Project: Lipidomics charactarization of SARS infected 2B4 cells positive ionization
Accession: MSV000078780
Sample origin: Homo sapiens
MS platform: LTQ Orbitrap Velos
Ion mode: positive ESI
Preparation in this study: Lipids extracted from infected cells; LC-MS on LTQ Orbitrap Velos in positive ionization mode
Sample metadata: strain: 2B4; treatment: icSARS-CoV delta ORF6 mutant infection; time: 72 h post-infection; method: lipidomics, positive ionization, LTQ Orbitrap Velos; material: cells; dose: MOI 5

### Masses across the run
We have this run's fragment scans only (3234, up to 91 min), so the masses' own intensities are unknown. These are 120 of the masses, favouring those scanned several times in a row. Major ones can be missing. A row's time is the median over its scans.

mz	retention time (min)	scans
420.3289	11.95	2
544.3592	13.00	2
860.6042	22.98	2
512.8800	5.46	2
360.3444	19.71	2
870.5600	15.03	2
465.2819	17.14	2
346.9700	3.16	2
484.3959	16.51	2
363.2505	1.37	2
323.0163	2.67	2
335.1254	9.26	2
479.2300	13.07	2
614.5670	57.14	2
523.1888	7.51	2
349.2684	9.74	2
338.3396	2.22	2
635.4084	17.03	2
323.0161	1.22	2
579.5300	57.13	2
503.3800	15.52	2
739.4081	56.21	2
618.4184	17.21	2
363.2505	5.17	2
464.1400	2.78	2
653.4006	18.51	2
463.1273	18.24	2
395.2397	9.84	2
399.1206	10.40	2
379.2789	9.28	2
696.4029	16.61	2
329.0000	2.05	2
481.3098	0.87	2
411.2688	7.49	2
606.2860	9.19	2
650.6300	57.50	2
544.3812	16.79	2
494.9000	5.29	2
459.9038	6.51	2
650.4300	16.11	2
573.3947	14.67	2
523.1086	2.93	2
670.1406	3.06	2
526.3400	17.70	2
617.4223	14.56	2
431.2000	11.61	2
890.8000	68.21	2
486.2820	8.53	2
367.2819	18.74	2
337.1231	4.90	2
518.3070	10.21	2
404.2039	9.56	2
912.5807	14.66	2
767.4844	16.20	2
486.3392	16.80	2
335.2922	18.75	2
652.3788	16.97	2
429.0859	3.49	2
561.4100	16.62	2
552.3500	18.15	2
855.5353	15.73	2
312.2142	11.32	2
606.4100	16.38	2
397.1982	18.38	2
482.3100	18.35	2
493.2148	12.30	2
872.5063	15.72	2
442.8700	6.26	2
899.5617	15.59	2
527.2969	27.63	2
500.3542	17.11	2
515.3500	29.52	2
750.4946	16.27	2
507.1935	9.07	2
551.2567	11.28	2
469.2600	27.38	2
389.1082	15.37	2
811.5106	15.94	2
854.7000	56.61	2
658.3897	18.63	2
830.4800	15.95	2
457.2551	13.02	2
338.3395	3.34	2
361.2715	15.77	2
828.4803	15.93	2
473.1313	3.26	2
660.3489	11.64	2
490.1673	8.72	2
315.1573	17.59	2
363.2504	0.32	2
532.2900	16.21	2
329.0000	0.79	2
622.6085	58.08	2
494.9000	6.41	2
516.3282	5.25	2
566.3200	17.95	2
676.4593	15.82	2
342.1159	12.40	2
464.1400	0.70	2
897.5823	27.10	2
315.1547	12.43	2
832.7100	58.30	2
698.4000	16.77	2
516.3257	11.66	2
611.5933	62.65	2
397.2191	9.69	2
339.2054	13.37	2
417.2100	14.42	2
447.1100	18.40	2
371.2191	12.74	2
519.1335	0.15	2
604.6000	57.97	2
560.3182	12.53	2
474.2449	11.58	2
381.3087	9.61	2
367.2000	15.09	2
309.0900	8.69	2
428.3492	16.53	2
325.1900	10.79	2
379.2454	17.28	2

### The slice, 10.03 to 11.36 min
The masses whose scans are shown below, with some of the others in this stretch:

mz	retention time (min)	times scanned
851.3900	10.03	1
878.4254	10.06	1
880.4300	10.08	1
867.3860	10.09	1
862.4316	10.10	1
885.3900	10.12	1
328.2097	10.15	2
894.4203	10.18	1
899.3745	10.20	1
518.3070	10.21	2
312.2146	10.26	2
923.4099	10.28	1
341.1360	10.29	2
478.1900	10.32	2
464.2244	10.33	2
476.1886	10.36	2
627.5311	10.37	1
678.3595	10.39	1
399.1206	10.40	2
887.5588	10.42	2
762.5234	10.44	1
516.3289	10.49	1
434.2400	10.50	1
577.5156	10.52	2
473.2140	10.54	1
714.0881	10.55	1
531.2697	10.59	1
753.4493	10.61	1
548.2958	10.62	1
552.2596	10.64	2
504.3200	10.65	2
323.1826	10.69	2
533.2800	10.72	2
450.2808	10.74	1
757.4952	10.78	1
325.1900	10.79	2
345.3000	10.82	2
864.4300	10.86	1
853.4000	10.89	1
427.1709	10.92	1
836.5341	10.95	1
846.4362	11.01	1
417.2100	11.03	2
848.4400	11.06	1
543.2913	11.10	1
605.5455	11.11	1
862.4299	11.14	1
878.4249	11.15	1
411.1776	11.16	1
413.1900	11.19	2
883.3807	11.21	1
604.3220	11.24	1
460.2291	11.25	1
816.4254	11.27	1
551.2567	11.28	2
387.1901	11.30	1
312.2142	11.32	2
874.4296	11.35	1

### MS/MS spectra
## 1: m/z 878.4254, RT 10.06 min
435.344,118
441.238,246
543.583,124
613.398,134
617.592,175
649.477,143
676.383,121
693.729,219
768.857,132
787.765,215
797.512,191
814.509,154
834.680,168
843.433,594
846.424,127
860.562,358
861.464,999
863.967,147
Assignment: Tentative composition C48H64NO14+. Another ion of the same compound would help confirm this. Much of the strong signal is not assigned to this ion.

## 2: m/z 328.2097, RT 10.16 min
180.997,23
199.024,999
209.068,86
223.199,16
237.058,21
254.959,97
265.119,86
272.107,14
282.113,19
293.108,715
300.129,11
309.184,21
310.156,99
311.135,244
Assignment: Ion formula C17H30NO5+; adduct and structure open. This scan alone may not settle the call. Much of the strong signal is not assigned to this ion.

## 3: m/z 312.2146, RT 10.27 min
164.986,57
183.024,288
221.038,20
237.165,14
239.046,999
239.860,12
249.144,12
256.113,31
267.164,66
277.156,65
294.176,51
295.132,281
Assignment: Tentative composition C17H30NO4+. Much of the strong signal is not assigned to this ion.

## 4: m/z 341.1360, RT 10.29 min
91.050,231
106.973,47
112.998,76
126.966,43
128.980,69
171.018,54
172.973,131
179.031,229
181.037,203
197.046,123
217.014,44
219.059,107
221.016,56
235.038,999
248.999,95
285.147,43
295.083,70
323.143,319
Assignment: Ion formula C20H21O5+; adduct and structure open. This scan alone may not settle the call. Much of the strong signal is not assigned to this ion.

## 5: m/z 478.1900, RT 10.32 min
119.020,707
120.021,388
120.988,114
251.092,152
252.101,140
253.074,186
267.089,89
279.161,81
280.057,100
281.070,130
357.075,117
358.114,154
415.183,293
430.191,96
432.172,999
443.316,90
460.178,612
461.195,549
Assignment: Mass differences fit H2O to 460.178. Formula candidates: C24H29N3NaO6+, score 0.08. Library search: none.

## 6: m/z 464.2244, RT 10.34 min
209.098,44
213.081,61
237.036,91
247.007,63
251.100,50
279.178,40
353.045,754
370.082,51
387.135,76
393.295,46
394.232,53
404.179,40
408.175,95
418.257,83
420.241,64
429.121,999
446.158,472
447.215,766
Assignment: Tentative composition C24H34NO8+. Another ion of the same compound would help confirm this. Much of the strong signal is not assigned to this ion.

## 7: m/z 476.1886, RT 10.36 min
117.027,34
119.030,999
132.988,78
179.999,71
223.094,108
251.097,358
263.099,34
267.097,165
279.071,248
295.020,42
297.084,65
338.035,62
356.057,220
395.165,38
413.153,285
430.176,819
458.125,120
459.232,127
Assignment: Tentative composition C24H30NO9+. This scan alone may not settle the call. Much of the strong signal is not assigned to this ion.

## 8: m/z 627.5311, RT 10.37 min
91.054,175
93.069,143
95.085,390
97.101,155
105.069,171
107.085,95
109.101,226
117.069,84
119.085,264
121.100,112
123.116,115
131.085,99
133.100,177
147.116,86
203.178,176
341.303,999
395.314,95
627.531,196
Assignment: Tentative composition C41H71O4+.
Peaks: 627.531: precursor; 395.314: C24H43O4+; 341.303: C21H41O3+; 203.178: C15H23+; 147.116: C11H15+; 133.100: C10H13+; 131.085: C10H11+; 123.116: C9H15+; 121.100: C9H13+; 119.085: C9H11+; 117.069: C9H9+; 109.101: C8H13+; 107.085: C8H11+; 105.069: C8H9+; 97.101: C7H13+; 95.085: C7H11+; 93.069: C7H9+; 91.054: C7H7+

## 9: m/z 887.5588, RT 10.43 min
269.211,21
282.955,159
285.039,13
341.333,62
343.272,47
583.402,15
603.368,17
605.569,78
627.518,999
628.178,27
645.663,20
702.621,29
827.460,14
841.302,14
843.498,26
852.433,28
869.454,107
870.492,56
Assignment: C45H85NaO13P+; most likely C45H85O13P as [M+Na]+. No structure assigned. This scan alone may not settle the call. Estimated probability 0.93.

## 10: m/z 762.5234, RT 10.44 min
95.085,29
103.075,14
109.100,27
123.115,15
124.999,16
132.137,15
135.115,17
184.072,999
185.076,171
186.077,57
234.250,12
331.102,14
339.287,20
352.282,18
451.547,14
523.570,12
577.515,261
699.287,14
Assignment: C40H77NO10P+; most likely C40H76NO10P as [M+H]+. No structure assigned. Estimated probability 0.98.
Peaks: 184.072: C5H15NO4P+

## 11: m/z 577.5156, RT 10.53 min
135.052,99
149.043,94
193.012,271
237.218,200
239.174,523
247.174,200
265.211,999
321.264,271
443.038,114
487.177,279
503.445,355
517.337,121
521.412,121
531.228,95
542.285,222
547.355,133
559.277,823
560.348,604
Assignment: Ion formula C37H69O4+; adduct and structure open. This scan alone may not settle the call.

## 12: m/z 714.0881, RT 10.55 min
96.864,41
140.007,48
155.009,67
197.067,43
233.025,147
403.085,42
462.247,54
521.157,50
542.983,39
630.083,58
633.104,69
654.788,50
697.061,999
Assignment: C36H28NO9S3+; most likely C36H24O9S3 as [M+NH4]+. No structure assigned. Estimated probability 0.74.
Peaks: 697.061: C36H25O9S3+ (loss of NH3); 633.104: C36H25O7S2+ (loss of H3NO2S)

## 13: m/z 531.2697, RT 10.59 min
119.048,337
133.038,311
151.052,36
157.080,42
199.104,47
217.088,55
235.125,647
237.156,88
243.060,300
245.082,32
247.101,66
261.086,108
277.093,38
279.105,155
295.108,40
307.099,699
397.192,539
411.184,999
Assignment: Tentative composition C33H39O6+. Another ion of the same compound would help confirm this.

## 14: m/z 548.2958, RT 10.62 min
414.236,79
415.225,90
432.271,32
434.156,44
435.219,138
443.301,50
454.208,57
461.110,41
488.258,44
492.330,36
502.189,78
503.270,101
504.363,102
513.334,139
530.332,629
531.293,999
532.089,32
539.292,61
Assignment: Tentative composition C33H42NO6+. This scan alone may not settle the call. Estimated probability 0.84.
Peaks: 434.156: C25H24NO6+ (loss of C8H18); 415.225: C28H31O3+ (loss of C5H11NO3)

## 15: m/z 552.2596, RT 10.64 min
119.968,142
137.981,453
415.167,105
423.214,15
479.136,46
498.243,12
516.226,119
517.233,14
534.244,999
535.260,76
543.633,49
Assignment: Formula candidates: C28H42NO8S+, score 0.10. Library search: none.

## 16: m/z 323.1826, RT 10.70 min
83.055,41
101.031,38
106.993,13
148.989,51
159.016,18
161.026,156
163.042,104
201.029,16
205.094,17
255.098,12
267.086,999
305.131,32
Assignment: Tentative composition C18H27O5+. This scan alone may not settle the call. Much of the strong signal is not assigned to this ion.

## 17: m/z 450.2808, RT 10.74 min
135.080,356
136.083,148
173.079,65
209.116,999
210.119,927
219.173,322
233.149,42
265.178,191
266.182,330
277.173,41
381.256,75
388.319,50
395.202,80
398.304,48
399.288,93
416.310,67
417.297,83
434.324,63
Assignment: Tentative composition C25H40NO6+. This scan alone may not settle the call. Estimated probability 0.81.
Peaks: 265.178: C16H25O3+ (loss of C9H15NO3); 219.173: C15H23O+; 209.116: C12H17O3+; 173.079: C8H13O4+; 135.080: C9H11O+

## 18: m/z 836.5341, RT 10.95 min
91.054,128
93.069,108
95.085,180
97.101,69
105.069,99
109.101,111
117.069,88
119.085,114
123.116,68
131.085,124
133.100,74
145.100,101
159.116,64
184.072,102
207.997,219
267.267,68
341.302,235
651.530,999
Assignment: Ion formula C46H79NO10P+; adduct and structure open. Estimated probability 1.00. Likely class: Glycerophospholipids.
Peaks: 341.302: C21H41O3+; 267.267: C18H35O+; 184.072: C5H15NO4P+; 159.116: C12H15+; 145.100: C11H13+; 133.100: C10H13+; 131.085: C10H11+; 123.116: C9H15+; 119.085: C9H11+; 117.069: C9H9+; 109.101: C8H13+; 105.069: C8H9+; 97.101: C7H13+; 95.085: C7H11+; 93.069: C7H9+; 91.054: C7H7+

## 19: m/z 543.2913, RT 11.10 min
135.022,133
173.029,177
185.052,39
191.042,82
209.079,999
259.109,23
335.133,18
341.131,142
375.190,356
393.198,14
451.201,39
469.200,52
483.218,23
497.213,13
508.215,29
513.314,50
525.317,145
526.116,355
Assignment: Tentative composition C31H43O8+. This scan alone may not settle the call. Estimated probability 0.69.
Peaks: 209.079: C11H13O4+

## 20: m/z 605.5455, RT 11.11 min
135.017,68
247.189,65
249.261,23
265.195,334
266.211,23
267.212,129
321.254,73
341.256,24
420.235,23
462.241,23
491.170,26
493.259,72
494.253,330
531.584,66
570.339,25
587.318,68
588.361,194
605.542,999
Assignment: Ion formula C39H73O4+; adduct and structure open. This scan alone may not settle the call.

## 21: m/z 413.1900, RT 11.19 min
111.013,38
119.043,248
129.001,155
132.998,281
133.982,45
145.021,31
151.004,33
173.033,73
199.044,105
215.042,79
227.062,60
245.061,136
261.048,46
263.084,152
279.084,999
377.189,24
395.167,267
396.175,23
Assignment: Tentative composition C22H30NaO6+. This scan alone may not settle the call. Much of the strong signal is not assigned to this ion.

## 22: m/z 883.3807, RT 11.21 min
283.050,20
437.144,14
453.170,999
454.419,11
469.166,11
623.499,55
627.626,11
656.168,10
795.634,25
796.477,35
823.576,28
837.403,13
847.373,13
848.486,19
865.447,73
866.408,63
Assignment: Tentative composition C48H49F2N10O5+. This scan alone may not settle the call. Estimated probability 0.69.
Ranked candidates for C48H48F2N10O5 [M+H]+: Orforglipron, Cc1cc(-n2nc3c(c2-n2ccn(-c4ccc5c(cnn5C)c4F)c2=O)C(C)N(C(=O)c2cc4cc(C5CCOC(C)(C)C5)ccc4n2C2(c4noc(=O)[nH]4)CC2C)CC3)cc(C)c1F: 0.14; not listed: 0.86

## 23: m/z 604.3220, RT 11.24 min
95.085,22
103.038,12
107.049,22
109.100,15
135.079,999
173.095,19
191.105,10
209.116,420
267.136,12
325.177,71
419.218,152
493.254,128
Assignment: Likely CC(C)(c1ccc(O)cc1)c1ccc(OCC(O)COc2ccc(C(C)(C)c3ccc(OCC(O)CO)cc3)cc2)cc1 (C36H42O7, [M+NH4]+). Estimated probability 0.75. Likely class: Benzene and substituted derivatives.
Peaks: 493.254: C30H37O6+ (loss of C6H9NO); 419.218: C27H31O4+ (loss of C9H15NO3); 325.177: C21H25O3+; 209.116: C12H17O3+ from *C(C)(C)c1ccc(OCC(O)CO)cc1; 135.079: C9H11O+ from *C(C)(C)c1ccc(O)cc1
Ranked candidates for C36H42O7 [M+NH4]+: CC(C)(c1ccc(O)cc1)c1ccc(OCC(O)COc2ccc(C(C)(C)c3ccc(OCC(O)CO)cc3)cc2)cc1: 0.75; CC(C)(c1ccc(OCC(O)CO)cc1)c1ccc(Oc2ccc(C(C)(C)c3ccc(OCC(O)CO)cc3)cc2)cc1: 0.04; not listed: 0.21

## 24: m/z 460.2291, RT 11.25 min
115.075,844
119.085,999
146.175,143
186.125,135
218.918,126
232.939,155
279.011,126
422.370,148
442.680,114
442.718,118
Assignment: Formula candidates: C25H34NO7+, score 0.13. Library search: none.

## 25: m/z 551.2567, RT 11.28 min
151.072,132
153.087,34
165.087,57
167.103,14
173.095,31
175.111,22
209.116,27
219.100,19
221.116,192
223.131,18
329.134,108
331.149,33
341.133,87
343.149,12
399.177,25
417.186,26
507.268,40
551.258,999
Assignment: Tentative composition C30H40NaO8+. This scan alone may not settle the call. Estimated probability 0.85.
Peaks: 551.258: precursor; 507.268: C29H40NaO6+ (loss of CO2); 167.103: C8H16NaO2+; 165.087: C8H14NaO2+; 153.087: C7H14NaO2+; 151.072: C7H12NaO2+

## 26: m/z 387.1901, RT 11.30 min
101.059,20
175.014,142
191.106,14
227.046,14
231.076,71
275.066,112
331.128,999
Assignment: Mass differences fit C4H8 to 331.128. Formula candidates: C21H27N2O5+, score 0.51; C19H32O6P+, score 0.26. The first would be C21H26N2O5 as [M+H]+. If C21H27N2O5+: fragments: 331.128 C17H19N2O5+, 275.066 C13H11N2O5+, 231.076 C12H11N2O3+. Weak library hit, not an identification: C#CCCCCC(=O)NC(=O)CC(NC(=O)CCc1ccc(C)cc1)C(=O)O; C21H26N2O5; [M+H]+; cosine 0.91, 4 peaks.

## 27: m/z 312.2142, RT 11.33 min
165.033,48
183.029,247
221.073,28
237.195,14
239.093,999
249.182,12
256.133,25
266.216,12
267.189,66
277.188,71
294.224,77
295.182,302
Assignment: Ion formula C17H30NO4+; adduct and structure open. This scan alone may not settle the call. Much of the strong signal is not assigned to this ion.

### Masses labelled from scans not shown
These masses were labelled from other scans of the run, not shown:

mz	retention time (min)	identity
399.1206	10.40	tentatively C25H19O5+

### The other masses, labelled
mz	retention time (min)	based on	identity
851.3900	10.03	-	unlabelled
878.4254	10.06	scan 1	tentatively C48H64NO14+ (the spectrum may be mixed)
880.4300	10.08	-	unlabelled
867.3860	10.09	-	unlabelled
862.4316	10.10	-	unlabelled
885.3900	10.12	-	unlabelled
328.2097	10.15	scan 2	probably C17H30NO5+ (the spectrum may be mixed)
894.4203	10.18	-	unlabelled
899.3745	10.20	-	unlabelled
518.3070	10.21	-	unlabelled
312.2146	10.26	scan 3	tentatively C17H30NO4+ (the spectrum may be mixed)
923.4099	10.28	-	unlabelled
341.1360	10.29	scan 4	probably C20H21O5+ (the spectrum may be mixed)
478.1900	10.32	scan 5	unlabelled
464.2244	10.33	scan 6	tentatively C24H34NO8+ (the spectrum may be mixed)
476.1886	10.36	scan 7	tentatively C24H30NO9+ (the spectrum may be mixed)
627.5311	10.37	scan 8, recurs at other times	tentatively C41H71O4+ (perhaps background, or a peak's tail)
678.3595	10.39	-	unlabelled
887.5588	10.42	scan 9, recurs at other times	probably C45H85O13P [M+Na]+ (perhaps background, or a peak's tail)
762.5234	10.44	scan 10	probably C40H76NO10P [M+H]+
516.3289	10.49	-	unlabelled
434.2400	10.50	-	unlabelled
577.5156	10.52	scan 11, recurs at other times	probably C37H69O4+ (perhaps background, or a peak's tail)
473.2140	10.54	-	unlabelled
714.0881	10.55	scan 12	probably C36H24O9S3 [M+NH4]+
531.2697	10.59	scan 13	tentatively C33H39O6+
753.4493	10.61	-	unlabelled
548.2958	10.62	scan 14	tentatively C33H42NO6+
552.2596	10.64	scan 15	unlabelled
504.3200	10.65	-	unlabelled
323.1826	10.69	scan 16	tentatively C18H27O5+ (the spectrum may be mixed)
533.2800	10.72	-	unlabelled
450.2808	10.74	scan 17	tentatively C25H40NO6+
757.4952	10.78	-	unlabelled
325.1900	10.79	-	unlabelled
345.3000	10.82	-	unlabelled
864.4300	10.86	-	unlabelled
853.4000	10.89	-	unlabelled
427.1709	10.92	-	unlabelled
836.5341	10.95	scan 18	C46H79NO10P+
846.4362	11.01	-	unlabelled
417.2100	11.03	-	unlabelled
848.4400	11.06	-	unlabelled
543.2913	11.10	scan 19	tentatively C31H43O8+
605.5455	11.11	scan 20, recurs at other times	probably C39H73O4+ (perhaps background, or a peak's tail)
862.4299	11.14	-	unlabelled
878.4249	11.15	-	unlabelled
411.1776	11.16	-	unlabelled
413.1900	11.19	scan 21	tentatively C22H30NaO6+ (the spectrum may be mixed)
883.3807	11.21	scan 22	tentatively C48H49F2N10O5+
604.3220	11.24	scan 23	likely CC(C)(c1ccc(O)cc1)c1ccc(OCC(O)COc2ccc(C(C)(C)c3ccc(OCC(O)CO)cc3)cc2)cc1, C36H42O7 [M+NH4]+, usually a lab contaminant
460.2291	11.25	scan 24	unlabelled
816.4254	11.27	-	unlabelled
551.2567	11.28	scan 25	tentatively C30H40NaO8+
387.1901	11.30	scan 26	unlabelled
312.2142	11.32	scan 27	probably C17H30NO4+ (the spectrum may be mixed)
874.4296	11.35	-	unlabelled